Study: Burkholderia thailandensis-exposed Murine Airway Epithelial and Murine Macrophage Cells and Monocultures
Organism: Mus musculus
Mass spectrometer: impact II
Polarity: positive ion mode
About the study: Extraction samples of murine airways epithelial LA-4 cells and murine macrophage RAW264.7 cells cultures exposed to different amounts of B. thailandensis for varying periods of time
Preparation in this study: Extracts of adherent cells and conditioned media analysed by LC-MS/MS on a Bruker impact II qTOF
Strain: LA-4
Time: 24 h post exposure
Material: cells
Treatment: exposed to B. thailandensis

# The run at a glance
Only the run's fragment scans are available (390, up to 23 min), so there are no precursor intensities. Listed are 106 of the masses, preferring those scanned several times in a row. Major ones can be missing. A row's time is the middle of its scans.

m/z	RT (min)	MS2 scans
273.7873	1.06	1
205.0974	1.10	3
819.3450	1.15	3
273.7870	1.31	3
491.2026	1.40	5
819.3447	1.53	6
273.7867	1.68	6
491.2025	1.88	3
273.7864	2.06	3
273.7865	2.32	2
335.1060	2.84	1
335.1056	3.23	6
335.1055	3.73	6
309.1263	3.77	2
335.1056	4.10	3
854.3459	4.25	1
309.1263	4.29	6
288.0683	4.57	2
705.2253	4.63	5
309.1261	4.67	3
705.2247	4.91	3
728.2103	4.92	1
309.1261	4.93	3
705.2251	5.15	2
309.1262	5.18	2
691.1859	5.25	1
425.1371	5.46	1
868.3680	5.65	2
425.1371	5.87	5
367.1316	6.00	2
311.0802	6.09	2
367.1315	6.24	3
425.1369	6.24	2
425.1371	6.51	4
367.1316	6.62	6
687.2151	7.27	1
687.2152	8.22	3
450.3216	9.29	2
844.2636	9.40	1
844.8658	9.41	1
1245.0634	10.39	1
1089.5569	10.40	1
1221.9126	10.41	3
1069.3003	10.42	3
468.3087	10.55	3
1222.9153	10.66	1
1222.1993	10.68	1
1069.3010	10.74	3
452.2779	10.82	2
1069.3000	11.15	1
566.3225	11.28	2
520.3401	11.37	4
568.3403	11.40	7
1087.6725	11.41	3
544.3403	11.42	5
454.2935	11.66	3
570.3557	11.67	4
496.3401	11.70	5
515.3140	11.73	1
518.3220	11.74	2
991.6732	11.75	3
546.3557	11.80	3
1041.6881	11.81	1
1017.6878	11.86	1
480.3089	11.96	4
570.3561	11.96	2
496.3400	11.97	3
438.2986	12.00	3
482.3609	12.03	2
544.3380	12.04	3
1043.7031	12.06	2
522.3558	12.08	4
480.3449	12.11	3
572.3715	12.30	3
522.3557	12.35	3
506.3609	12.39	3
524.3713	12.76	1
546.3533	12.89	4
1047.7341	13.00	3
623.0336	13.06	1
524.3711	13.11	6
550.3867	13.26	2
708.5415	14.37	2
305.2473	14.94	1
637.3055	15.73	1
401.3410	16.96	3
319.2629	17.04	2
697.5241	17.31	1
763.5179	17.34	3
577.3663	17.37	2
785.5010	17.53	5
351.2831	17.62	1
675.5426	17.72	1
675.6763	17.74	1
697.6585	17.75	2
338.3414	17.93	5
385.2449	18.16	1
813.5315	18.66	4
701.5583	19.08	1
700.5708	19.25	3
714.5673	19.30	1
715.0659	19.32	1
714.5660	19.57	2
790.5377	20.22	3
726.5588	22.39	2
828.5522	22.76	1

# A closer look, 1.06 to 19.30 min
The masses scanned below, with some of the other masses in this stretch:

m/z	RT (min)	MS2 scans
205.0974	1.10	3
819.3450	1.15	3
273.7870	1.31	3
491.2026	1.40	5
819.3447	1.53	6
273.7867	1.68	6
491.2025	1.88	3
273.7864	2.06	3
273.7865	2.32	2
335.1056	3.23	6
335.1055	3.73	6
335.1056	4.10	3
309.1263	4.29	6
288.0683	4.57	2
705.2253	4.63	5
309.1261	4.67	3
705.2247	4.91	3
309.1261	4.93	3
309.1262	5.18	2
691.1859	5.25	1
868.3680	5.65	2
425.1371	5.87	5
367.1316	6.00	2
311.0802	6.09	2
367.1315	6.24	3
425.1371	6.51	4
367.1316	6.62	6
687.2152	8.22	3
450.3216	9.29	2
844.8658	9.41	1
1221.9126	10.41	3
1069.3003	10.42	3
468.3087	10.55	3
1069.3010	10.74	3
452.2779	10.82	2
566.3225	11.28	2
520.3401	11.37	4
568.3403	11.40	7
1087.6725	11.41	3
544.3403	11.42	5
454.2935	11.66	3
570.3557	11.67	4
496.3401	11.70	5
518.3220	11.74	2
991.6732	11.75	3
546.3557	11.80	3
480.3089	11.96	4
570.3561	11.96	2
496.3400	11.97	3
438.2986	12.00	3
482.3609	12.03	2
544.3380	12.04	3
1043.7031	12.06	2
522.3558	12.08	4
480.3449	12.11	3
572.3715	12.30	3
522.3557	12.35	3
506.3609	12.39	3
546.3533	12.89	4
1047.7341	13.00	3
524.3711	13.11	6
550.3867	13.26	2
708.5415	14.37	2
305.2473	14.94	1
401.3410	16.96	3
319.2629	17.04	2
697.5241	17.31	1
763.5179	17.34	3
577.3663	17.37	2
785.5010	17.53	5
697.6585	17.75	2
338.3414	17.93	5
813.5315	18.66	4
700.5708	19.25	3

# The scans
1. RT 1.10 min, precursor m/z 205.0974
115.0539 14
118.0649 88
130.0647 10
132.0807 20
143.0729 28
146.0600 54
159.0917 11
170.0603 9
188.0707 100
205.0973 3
Putatively Tryptophan (C11H12N2O2, [M+H]+): c1cccc2[nH]cc(CC(N)C(=O)O)c12.
Assigned peaks:
205.0973 = C11H13N2O2+ (precursor)
188.0707 = C11H10NO2+ (NH3 lost)
170.0603 = C11H8NO+ (H2O + NH3 lost)
159.0917 = C10H11N2+ tryptophan immonium
146.0600 = C9H8NO+ (C2H5NO lost)
143.0729 = C10H9N+•
132.0807 = C9H10N+ (*Cc1c[nH]c2ccccc12)
130.0647 = C9H8N+ indolylmethyl (quinolinium)
118.0649 = C8H8N+ (*c1c[nH]c2ccccc12)
115.0539 = C9H7+ (C2H6N2O2 lost)

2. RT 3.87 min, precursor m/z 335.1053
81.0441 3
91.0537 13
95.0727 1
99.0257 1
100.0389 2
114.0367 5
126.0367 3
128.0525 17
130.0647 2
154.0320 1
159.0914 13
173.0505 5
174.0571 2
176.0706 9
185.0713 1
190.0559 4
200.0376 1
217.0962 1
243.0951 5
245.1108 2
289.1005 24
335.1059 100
[M+H]+ of C16H18N2O4S. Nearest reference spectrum Penicillin G, c1cccc(CC(=O)NC2C(=O)N3C2SC(C)(C)C3C(=O)O)c1; the fit is partial, so an isomer is as likely.
Assigned peaks:
335.1059 = C16H19N2O4S+ (precursor)
289.1005 = C15H17N2O2S+ (CH2O2 lost)
176.0706 = C10H10NO2+ (C6H9NO2S lost)
159.0914 = C10H11N2+ (C6H8O4S lost)
128.0525 = C6H10NS+
114.0367 = C5H8NS+
91.0537 = C7H7+
81.0441 = C4H5N2+

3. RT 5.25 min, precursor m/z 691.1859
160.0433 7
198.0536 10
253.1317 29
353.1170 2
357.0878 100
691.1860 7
Best ion formula, uncertain: C32H36N4NaO8S2+. Confidence 0.74.
Assigned peaks:
691.1860 = C32H36N4NaO8S2+ (precursor)
253.1317 = C14H18N2NaO+
160.0433 = C6H10NO2S+

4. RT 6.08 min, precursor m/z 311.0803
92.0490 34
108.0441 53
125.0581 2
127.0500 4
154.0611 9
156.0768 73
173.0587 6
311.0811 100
C12H14N4O4S, seen as [M+H]+. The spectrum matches Sulfadimethoxine, c1c(NS(=O)(=O)c2ccc(N)cc2)nc(OC)nc1OC (MSI level 2).
Assigned peaks:
311.0811 = C12H15N4O4S+ (precursor)
156.0768 = C6H10N3O2+ (*Nc1cc(OC)nc(OC)n1)
154.0611 = C6H8N3O2+ (*Nc1cc(OC)nc(OC)n1)
127.0500 = C5H7N2O2+ (C7H8N2O2S lost)
108.0441 = C6H6NO+
92.0490 = C6H6N+ (*c1ccc(N)cc1)

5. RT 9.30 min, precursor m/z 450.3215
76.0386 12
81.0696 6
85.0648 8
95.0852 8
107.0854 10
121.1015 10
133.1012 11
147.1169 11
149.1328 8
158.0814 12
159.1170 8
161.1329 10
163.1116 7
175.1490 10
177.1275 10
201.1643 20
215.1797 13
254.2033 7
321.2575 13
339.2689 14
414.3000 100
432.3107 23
[M+H]+ of Glycoursodeoxycholic acid (C26H43NO5); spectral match. CC(CCC(=O)NCC(=O)O)C1CCC2C3C(O)CC4CC(O)CCC4(C)C3CCC12C Ambiguous: glycodeoxycholic acid (CC(CCC(=O)NCC(=O)O)C1CCC2C3CCC4CC(O)CCC4(C)C3CC(O)C12C) fits too.
Assigned peaks:
432.3107 = C26H42NO4+ (H2O lost)
414.3000 = C26H40NO3+ (2 H2O lost)
339.2689 = C24H35O+
321.2575 = C24H33+
215.1797 = C16H23+
201.1643 = C15H21+
177.1275 = C12H17O+
175.1490 = C13H19+
163.1116 = C11H15O+
161.1329 = C12H17+
159.1170 = C12H15+
158.0814 = C7H12NO3+
149.1328 = C11H17+
147.1169 = C11H15+
133.1012 = C10H13+
121.1015 = C9H13+
107.0854 = C8H11+
95.0852 = C7H11+
85.0648 = C5H9O+
81.0696 = C6H9+
76.0386 = C2H6NO2+

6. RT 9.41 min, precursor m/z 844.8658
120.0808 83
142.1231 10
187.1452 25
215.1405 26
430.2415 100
Small ions: 142.1231 C8H16NO+, 120.0808 C8H10N+. Commonly read as 120.0808 (phenylalanine immonium), though other structures fit. No formula scored well. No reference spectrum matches.

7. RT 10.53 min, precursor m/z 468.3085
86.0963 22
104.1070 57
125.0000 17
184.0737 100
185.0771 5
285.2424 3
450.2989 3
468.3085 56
Level 3: LPC 14:0 | C22H46NO7P | [M+H]+. The spectrum gives chain length, not branching or attachment site.
Assigned peaks:
468.3085 = C22H47NO7P+ (precursor)
125.0000 = C2H6O4P+
104.1070 = C5H14NO+
86.0963 = C5H12N+

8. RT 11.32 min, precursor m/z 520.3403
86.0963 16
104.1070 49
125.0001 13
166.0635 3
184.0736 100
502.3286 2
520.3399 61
[M+H]+ of LPC 18:2, C26H50NO7P (rule-based lipid annotation).
Assigned peaks:
520.3399 = C26H51NO7P+ (precursor)
125.0001 = C2H6O4P+
104.1070 = C5H14NO+
86.0963 = C5H12N+

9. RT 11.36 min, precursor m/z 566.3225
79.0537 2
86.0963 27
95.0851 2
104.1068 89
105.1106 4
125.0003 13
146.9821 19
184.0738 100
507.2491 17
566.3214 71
Ion formula C28H50NNaO7P+; adduct and structure open. Confidence 0.98.
Assigned peaks:
566.3214 = C28H50NNaO7P+ (precursor)
507.2491 = C25H41NaO7P+ (C3H9N lost)
146.9821 = C2H5NaO4P+
104.1068 = C5H14NO+
86.0963 = C5H12N+

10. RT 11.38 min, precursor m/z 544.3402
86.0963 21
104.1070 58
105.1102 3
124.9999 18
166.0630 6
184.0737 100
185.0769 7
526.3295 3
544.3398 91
Level 3: LPC 20:4 | C28H50NO7P | [M+H]+.
Assigned peaks:
544.3398 = C28H51NO7P+ (precursor)
166.0630 = C5H13NO3P+
124.9999 = C2H6O4P+
104.1070 = C5H14NO+
86.0963 = C5H12N+

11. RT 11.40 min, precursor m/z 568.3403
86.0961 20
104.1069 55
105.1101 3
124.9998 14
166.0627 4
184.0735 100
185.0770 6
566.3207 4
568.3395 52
Level 3: LPC 22:6 | C30H50NO7P | [M+H]+.
Assigned peaks:
568.3395 = C30H51NO7P+ (precursor)
166.0627 = C5H13NO3P+
124.9998 = C2H6O4P+
104.1069 = C5H14NO+
86.0961 = C5H12N+

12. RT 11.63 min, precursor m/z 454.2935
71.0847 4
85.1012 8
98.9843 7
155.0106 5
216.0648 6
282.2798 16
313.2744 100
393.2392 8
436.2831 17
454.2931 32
Fragments are those of a lysophosphatidylethanolamine. Mass fits LPE 16:0, C21H44NO7P, as [M+H]+.
Assigned peaks:
454.2931 = C21H45NO7P+ (precursor)
436.2831 = C21H43NO6P+ (H2O lost)
393.2392 = C19H38O6P+ (C2H7NO lost)
313.2744 = C19H37O3+ (C2H8NO4P lost)
282.2798 = C18H36NO+ (C3H9O6P lost)
155.0106 = C3H8O5P+
98.9843 = H4O4P+
85.1012 = C6H13+

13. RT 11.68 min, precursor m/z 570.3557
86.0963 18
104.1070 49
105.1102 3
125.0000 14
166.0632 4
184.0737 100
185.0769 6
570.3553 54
Fragments are those of a lysophosphatidylcholine. Mass fits LPC 22:5, C30H52NO7P, as [M+H]+.
Assigned peaks:
570.3553 = C30H53NO7P+ (precursor)
166.0632 = C5H13NO3P+
125.0000 = C2H6O4P+
104.1070 = C5H14NO+
86.0963 = C5H12N+

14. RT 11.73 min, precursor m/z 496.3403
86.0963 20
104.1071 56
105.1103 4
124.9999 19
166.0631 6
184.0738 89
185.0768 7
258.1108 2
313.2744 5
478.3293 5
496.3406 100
[M+H]+ of LPC 16:0, C24H50NO7P (rule-based lipid annotation).
Assigned peaks:
496.3406 = C24H51NO7P+ (precursor)
478.3293 = C24H49NO6P+ (H2O lost)
313.2744 = C19H37O3+ (C5H14NO4P lost)
166.0631 = C5H13NO3P+
124.9999 = C2H6O4P+
104.1071 = C5H14NO+
86.0963 = C5H12N+

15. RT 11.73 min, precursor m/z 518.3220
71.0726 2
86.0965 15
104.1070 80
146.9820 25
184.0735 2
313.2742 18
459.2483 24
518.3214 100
Elutes with scan 14, and together they fit one molecule, C24H50NO7P, as [M+H]+ there and [M+Na]+ here. [M+Na]+ of LPC 16:0, C24H50NO7P; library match, given at the level the spectrum supports.
Assigned peaks:
518.3214 = C24H50NNaO7P+ (precursor)
459.2483 = C21H41NaO7P+ (C3H9N lost)
313.2742 = C19H37O3+
146.9820 = C2H5NaO4P+
104.1070 = C5H14NO+
86.0965 = C5H12N+

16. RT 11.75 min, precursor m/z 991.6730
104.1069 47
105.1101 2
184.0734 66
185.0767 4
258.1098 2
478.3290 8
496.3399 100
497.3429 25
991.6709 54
Elutes with scan 14, and the two masses fit one molecule, C24H50NO7P, as [M+H]+ there and [2M+H]+ here. So this ion is probably C48H101N2O14P2+.
Assigned peaks:
991.6709 = C48H101N2O14P2+ (precursor)
496.3399 = C24H51NO7P+
478.3290 = C24H49NO6P+
104.1069 = C5H14NO+

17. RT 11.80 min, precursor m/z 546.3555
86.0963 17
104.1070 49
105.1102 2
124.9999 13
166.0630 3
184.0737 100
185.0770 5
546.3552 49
lysophosphatidylcholine; LPC 20:3; C28H52NO7P; [M+H]+.
Assigned peaks:
546.3552 = C28H53NO7P+ (precursor)
124.9999 = C2H6O4P+
104.1070 = C5H14NO+
86.0963 = C5H12N+

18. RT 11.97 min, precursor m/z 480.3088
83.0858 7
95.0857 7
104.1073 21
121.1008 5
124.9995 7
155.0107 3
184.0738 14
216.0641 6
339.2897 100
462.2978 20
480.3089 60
Ion formula C23H47NO7P+; adduct and structure open. Confidence 1.00. Likely class: Glycerophospholipids.
Assigned peaks:
480.3089 = C23H47NO7P+ (precursor)
462.2978 = C23H45NO6P+ (H2O lost)
339.2897 = C21H39O3+ (C2H8NO4P lost)
216.0641 = C5H15NO6P+
124.9995 = C2H6O4P+
121.1008 = C9H13+
104.1073 = C5H14NO+
95.0857 = C7H11+
83.0858 = C6H11+

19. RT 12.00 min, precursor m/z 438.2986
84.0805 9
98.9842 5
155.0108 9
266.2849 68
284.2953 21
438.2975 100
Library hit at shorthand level: LPE O-16:1 | C21H44NO6P | [M+H]+.
Assigned peaks:
438.2975 = C21H45NO6P+ (precursor)
284.2953 = C18H38NO+ (C3H7O5P lost)
266.2849 = C18H36N+ (C3H9O6P lost)
155.0108 = C3H8O5P+
98.9842 = H4O4P+
84.0805 = C5H10N+

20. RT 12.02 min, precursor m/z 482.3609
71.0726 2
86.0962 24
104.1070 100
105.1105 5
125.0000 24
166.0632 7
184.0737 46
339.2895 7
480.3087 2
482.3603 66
C24H52NO6P, seen as [M+H]+: LPC O-16:0.
Assigned peaks:
482.3603 = C24H53NO6P+ (precursor)
166.0632 = C5H13NO3P+
125.0000 = C2H6O4P+
104.1070 = C5H14NO+
86.0962 = C5H12N+

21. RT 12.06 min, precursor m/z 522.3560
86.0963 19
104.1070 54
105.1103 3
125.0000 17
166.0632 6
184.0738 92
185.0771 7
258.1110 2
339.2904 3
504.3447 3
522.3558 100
Lipid: LPC 18:1 (C26H52NO7P, [M+H]+). The chain is known only by its carbons and double bonds.
Assigned peaks:
522.3558 = C26H53NO7P+ (precursor)
166.0632 = C5H13NO3P+
125.0000 = C2H6O4P+
104.1070 = C5H14NO+
86.0963 = C5H12N+

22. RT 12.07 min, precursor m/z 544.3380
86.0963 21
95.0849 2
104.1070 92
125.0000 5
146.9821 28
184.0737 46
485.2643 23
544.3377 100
Comes out with scan 21, and together they fit one molecule, C26H52NO7P, as [M+H]+ there and [M+Na]+ here. Level 3: C26H52NO7P | [M+Na]+ | LPC 18:1 or isomer.
Assigned peaks:
544.3377 = C26H52NNaO7P+ (precursor)
485.2643 = C23H43NaO7P+ (C3H9N lost)
146.9821 = C2H5NaO4P+
104.1070 = C5H14NO+
95.0849 = C7H11+
86.0963 = C5H12N+

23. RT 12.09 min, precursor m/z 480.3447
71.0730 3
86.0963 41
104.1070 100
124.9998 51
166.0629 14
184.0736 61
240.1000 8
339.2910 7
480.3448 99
Ion C24H51NO6P+, likely [M+H]+ of C24H50NO6P; structure open. Confidence 0.97. Likely class: Glycerophospholipids.
Assigned peaks:
480.3448 = C24H51NO6P+ (precursor)
240.1000 = C8H19NO5P+
166.0629 = C5H13NO3P+
124.9998 = C2H6O4P+
104.1070 = C5H14NO+
86.0963 = C5H12N+

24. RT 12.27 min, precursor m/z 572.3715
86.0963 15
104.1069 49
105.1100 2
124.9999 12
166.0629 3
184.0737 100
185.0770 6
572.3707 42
lysophosphatidylcholine; LPC 22:4; C30H54NO7P; [M+H]+.
Assigned peaks:
572.3707 = C30H55NO7P+ (precursor)
124.9999 = C2H6O4P+
104.1069 = C5H14NO+
86.0963 = C5H12N+

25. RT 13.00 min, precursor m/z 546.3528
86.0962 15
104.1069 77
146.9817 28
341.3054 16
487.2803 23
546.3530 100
LPC 18:0, C26H54NO7P, [M+Na]+ (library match).
Assigned peaks:
546.3530 = C26H54NNaO7P+ (precursor)
487.2803 = C23H45NaO7P+ (C3H9N lost)
341.3054 = C21H41O3+
146.9817 = C2H5NaO4P+
104.1069 = C5H14NO+
86.0962 = C5H12N+

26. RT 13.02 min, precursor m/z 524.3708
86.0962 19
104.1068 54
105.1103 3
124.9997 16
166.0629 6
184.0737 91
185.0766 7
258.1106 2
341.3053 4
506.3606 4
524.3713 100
LPC 18:0, C26H54NO7P, [M+H]+; lysophosphatidylcholine by its class-specific fragments.
Assigned peaks:
524.3713 = C26H55NO7P+ (precursor)
341.3053 = C21H41O3+ (C5H14NO4P lost)
166.0629 = C5H13NO3P+
124.9997 = C2H6O4P+
104.1068 = C5H14NO+
86.0962 = C5H12N+

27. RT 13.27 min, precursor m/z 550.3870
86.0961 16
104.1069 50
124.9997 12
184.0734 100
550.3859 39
Level 3: LPC 20:1 | C28H56NO7P | [M+H]+.
Assigned peaks:
550.3859 = C28H57NO7P+ (precursor)
124.9997 = C2H6O4P+
104.1069 = C5H14NO+
86.0961 = C5H12N+

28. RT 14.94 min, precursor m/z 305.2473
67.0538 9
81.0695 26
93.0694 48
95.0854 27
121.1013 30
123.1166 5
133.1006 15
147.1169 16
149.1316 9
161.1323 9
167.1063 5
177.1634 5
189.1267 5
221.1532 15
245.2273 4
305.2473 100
Tentatively the lipid FA 20:4 (C20H32O2, [M+H]+). Confidence 0.53.
Assigned peaks:
305.2473 = C20H33O2+ (precursor)
245.2273 = C18H29+ (C2H4O2 lost)
221.1532 = C14H21O2+ (C6H12 lost)
189.1267 = C13H17O+ (C7H16O lost)
177.1634 = C13H21+ (C7H12O2 lost)
167.1063 = C10H15O2+ (C10H18 lost)
161.1323 = C12H17+ (C8H16O2 lost)
149.1316 = C11H17+ (C9H16O2 lost)
147.1169 = C11H15+ (C9H18O2 lost)
133.1006 = C10H13+ (C10H20O2 lost)
123.1166 = C9H15+ (C11H18O2 lost)
121.1013 = C9H13+ (C11H20O2 lost)
95.0854 = C7H11+
93.0694 = C7H9+
81.0695 = C6H9+
67.0538 = C5H7+

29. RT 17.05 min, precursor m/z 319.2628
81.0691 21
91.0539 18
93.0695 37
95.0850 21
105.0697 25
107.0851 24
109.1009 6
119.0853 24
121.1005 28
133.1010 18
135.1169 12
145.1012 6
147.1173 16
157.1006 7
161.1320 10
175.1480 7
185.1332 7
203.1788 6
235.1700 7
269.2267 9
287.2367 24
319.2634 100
Ion formula C21H35O2+; adduct and structure open. Confidence 1.00.
Assigned peaks:
319.2634 = C21H35O2+ (precursor)
287.2367 = C20H31O+ (CH4O lost)
269.2267 = C20H29+
235.1700 = C15H23O2+ (C6H12 lost)
203.1788 = C15H23+ (C6H12O2 lost)
175.1480 = C13H19+ (C8H16O2 lost)
161.1320 = C12H17+ (C9H18O2 lost)
157.1006 = C12H13+
147.1173 = C11H15+ (C10H20O2 lost)
145.1012 = C11H13+ (C10H22O2 lost)
135.1169 = C10H15+ (C11H20O2 lost)
133.1010 = C10H13+ (C11H22O2 lost)
121.1005 = C9H13+ (C12H22O2 lost)
119.0853 = C9H11+
109.1009 = C8H13+
107.0851 = C8H11+
105.0697 = C8H9+
95.0850 = C7H11+
93.0695 = C7H9+
91.0539 = C7H7+
81.0691 = C6H9+

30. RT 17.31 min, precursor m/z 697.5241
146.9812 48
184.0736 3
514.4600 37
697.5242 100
Ion C37H75N2NaO6P+, likely [M+Na]+ of C37H75N2O6P; structure open. This scan alone may not settle the call. Confidence 0.83.
Assigned peaks:
697.5242 = C37H75N2NaO6P+ (precursor)
514.4600 = C32H61NNaO2+ (C5H14NO4P lost)
146.9812 = C2H5NaO4P+

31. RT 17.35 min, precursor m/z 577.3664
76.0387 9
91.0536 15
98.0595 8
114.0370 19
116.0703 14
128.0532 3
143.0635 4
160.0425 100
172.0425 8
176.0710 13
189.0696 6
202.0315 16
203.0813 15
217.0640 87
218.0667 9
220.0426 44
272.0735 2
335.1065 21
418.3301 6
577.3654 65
Ion C32H53N2O5S+, likely [M+H]+ of C32H52N2O5S; structure open. Confidence 0.93.
Assigned peaks:
577.3654 = C32H53N2O5S+ (precursor)
418.3301 = C26H44NO3+ (C6H9NO2S lost)
335.1065 = C16H19N2O4S+
220.0426 = C11H10NO2S+
203.0813 = C11H11N2O2+
202.0315 = C11H8NOS+
176.0710 = C10H10NO2+
172.0425 = C7H10NO2S+
160.0425 = C6H10NO2S+
116.0703 = C5H10NO2+
114.0370 = C5H8NS+
98.0595 = C5H8NO+
91.0536 = C7H7+
76.0387 = C2H6NO2+
Candidates for C32H52N2O5S [M+H]+, with the chance of each:
CCCCCCCCCCCCCCCCOC(=O)C(NC(=O)Cc1ccccc1)C1NC(C(=O)O)C(C)(C)S1 (in silico), p=0.22
something else, p=0.78

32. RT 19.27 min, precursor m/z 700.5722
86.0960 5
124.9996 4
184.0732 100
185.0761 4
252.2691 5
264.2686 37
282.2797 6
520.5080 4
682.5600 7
Level 3: HexCer 18:1;O2/16:0 | C40H77NO8 | [M+H]+.
Assigned peaks:
682.5600 = C40H76NO7+ (H2O lost)
282.2797 = C18H36NO+
264.2686 = C18H34N+
252.2691 = C17H34N+

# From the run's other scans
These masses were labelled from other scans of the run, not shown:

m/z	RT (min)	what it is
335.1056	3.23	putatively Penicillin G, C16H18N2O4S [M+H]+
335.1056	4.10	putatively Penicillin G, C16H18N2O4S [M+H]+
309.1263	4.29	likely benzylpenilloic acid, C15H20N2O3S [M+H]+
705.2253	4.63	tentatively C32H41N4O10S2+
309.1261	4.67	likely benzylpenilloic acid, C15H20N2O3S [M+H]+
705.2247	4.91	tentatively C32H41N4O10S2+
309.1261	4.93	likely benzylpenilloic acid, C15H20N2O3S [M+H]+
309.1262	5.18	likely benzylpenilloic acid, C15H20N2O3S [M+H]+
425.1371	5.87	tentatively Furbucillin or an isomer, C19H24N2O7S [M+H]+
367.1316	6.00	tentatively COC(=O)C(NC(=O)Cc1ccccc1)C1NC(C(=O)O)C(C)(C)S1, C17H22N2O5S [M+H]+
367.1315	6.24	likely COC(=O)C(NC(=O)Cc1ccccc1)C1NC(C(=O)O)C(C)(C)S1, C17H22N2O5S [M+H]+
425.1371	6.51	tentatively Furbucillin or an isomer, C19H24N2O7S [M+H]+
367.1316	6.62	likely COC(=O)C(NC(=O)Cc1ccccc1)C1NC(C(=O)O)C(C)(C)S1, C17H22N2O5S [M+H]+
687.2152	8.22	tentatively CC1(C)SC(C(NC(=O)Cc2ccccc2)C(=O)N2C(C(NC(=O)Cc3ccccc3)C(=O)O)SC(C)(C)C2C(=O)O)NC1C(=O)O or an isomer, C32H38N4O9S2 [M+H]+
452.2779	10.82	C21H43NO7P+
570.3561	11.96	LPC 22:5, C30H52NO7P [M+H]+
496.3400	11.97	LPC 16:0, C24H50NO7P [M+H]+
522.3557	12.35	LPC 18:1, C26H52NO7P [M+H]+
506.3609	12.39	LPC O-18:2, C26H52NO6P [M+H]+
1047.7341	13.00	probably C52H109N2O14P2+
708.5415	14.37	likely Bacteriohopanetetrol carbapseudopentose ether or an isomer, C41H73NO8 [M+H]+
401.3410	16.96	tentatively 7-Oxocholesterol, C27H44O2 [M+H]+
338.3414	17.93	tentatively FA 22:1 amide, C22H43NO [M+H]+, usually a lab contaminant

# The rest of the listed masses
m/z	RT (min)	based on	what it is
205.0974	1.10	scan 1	putatively Tryptophan, C11H12N2O2 [M+H]+
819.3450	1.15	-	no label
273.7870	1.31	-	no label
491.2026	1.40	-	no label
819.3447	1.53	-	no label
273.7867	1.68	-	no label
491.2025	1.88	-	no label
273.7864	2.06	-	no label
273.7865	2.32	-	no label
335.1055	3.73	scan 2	tentatively Penicillin G or an isomer, C16H18N2O4S [M+H]+
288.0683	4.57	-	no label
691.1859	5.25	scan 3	tentatively C32H36N4NaO8S2+
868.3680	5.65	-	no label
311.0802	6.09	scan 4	putatively Sulfadimethoxine, C12H14N4O4S [M+H]+, often an added standard
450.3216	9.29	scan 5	putatively Glycoursodeoxycholic acid or an isomer, C26H43NO5 [M+H]+
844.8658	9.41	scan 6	no label
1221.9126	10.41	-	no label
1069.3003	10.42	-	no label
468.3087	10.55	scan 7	LPC 14:0, C22H46NO7P [M+H]+
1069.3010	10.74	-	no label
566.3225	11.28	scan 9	C28H50NNaO7P+
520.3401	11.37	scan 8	LPC 18:2, C26H50NO7P [M+H]+
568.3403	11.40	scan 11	LPC 22:6, C30H50NO7P [M+H]+
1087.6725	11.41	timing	probably [2M+H]+ of the molecule that gives 544.3403 (LPC 20:4)
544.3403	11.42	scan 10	LPC 20:4, C28H50NO7P [M+H]+
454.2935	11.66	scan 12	LPE 16:0, C21H44NO7P [M+H]+
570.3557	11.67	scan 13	LPC 22:5, C30H52NO7P [M+H]+
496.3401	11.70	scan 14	LPC 16:0, C24H50NO7P [M+H]+
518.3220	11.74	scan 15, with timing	probably [M+Na]+ of the molecule that gives 496.3401 (LPC 16:0)
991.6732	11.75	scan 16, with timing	probably [2M+H]+ of the molecule that gives 496.3401 (LPC 16:0)
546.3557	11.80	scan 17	LPC 20:3, C28H52NO7P [M+H]+
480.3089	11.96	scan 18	C23H47NO7P+
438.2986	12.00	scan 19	putatively LPE O-16:1, C21H44NO6P [M+H]+
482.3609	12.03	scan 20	putatively LPC O-16:0, C24H52NO6P [M+H]+
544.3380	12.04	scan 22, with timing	probably [M+Na]+ of the molecule that gives 522.3558 (LPC 18:1)
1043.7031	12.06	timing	probably [2M+H]+ of the molecule that gives 522.3558 (LPC 18:1)
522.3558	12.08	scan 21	LPC 18:1, C26H52NO7P [M+H]+
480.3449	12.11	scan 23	probably C24H50NO6P [M+H]+
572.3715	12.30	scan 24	LPC 22:4, C30H54NO7P [M+H]+
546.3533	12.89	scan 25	putatively LPC 18:0, C26H54NO7P [M+Na]+
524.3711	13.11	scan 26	LPC 18:0, C26H54NO7P [M+H]+
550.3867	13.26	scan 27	LPC 20:1, C28H56NO7P [M+H]+
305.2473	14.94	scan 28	tentatively FA 20:4, C20H32O2 [M+H]+
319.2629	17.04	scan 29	C21H35O2+
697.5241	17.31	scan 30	probably C37H75N2O6P [M+Na]+
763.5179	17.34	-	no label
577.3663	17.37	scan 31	probably C32H52N2O5S [M+H]+
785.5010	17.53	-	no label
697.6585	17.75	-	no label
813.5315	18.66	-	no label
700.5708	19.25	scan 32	HexCer 18:1;O2/16:0, C40H77NO8 [M+H]+

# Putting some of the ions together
- At 11.42 min, 2 masses probably come from one molecule, LPC 20:4 (C28H50NO7P): 544.3403 [M+H]+ and 1087.6725 [2M+H]+.
- At 11.70 min, 3 masses probably come from one molecule, LPC 16:0 (C24H50NO7P): 496.3401 [M+H]+, 518.3220 [M+Na]+ and 991.6732 [2M+H]+.
- At 12.08 min, 3 masses probably come from one molecule, LPC 18:1 (C26H52NO7P): 522.3558 [M+H]+, 544.3380 [M+Na]+ and 1043.7031 [2M+H]+.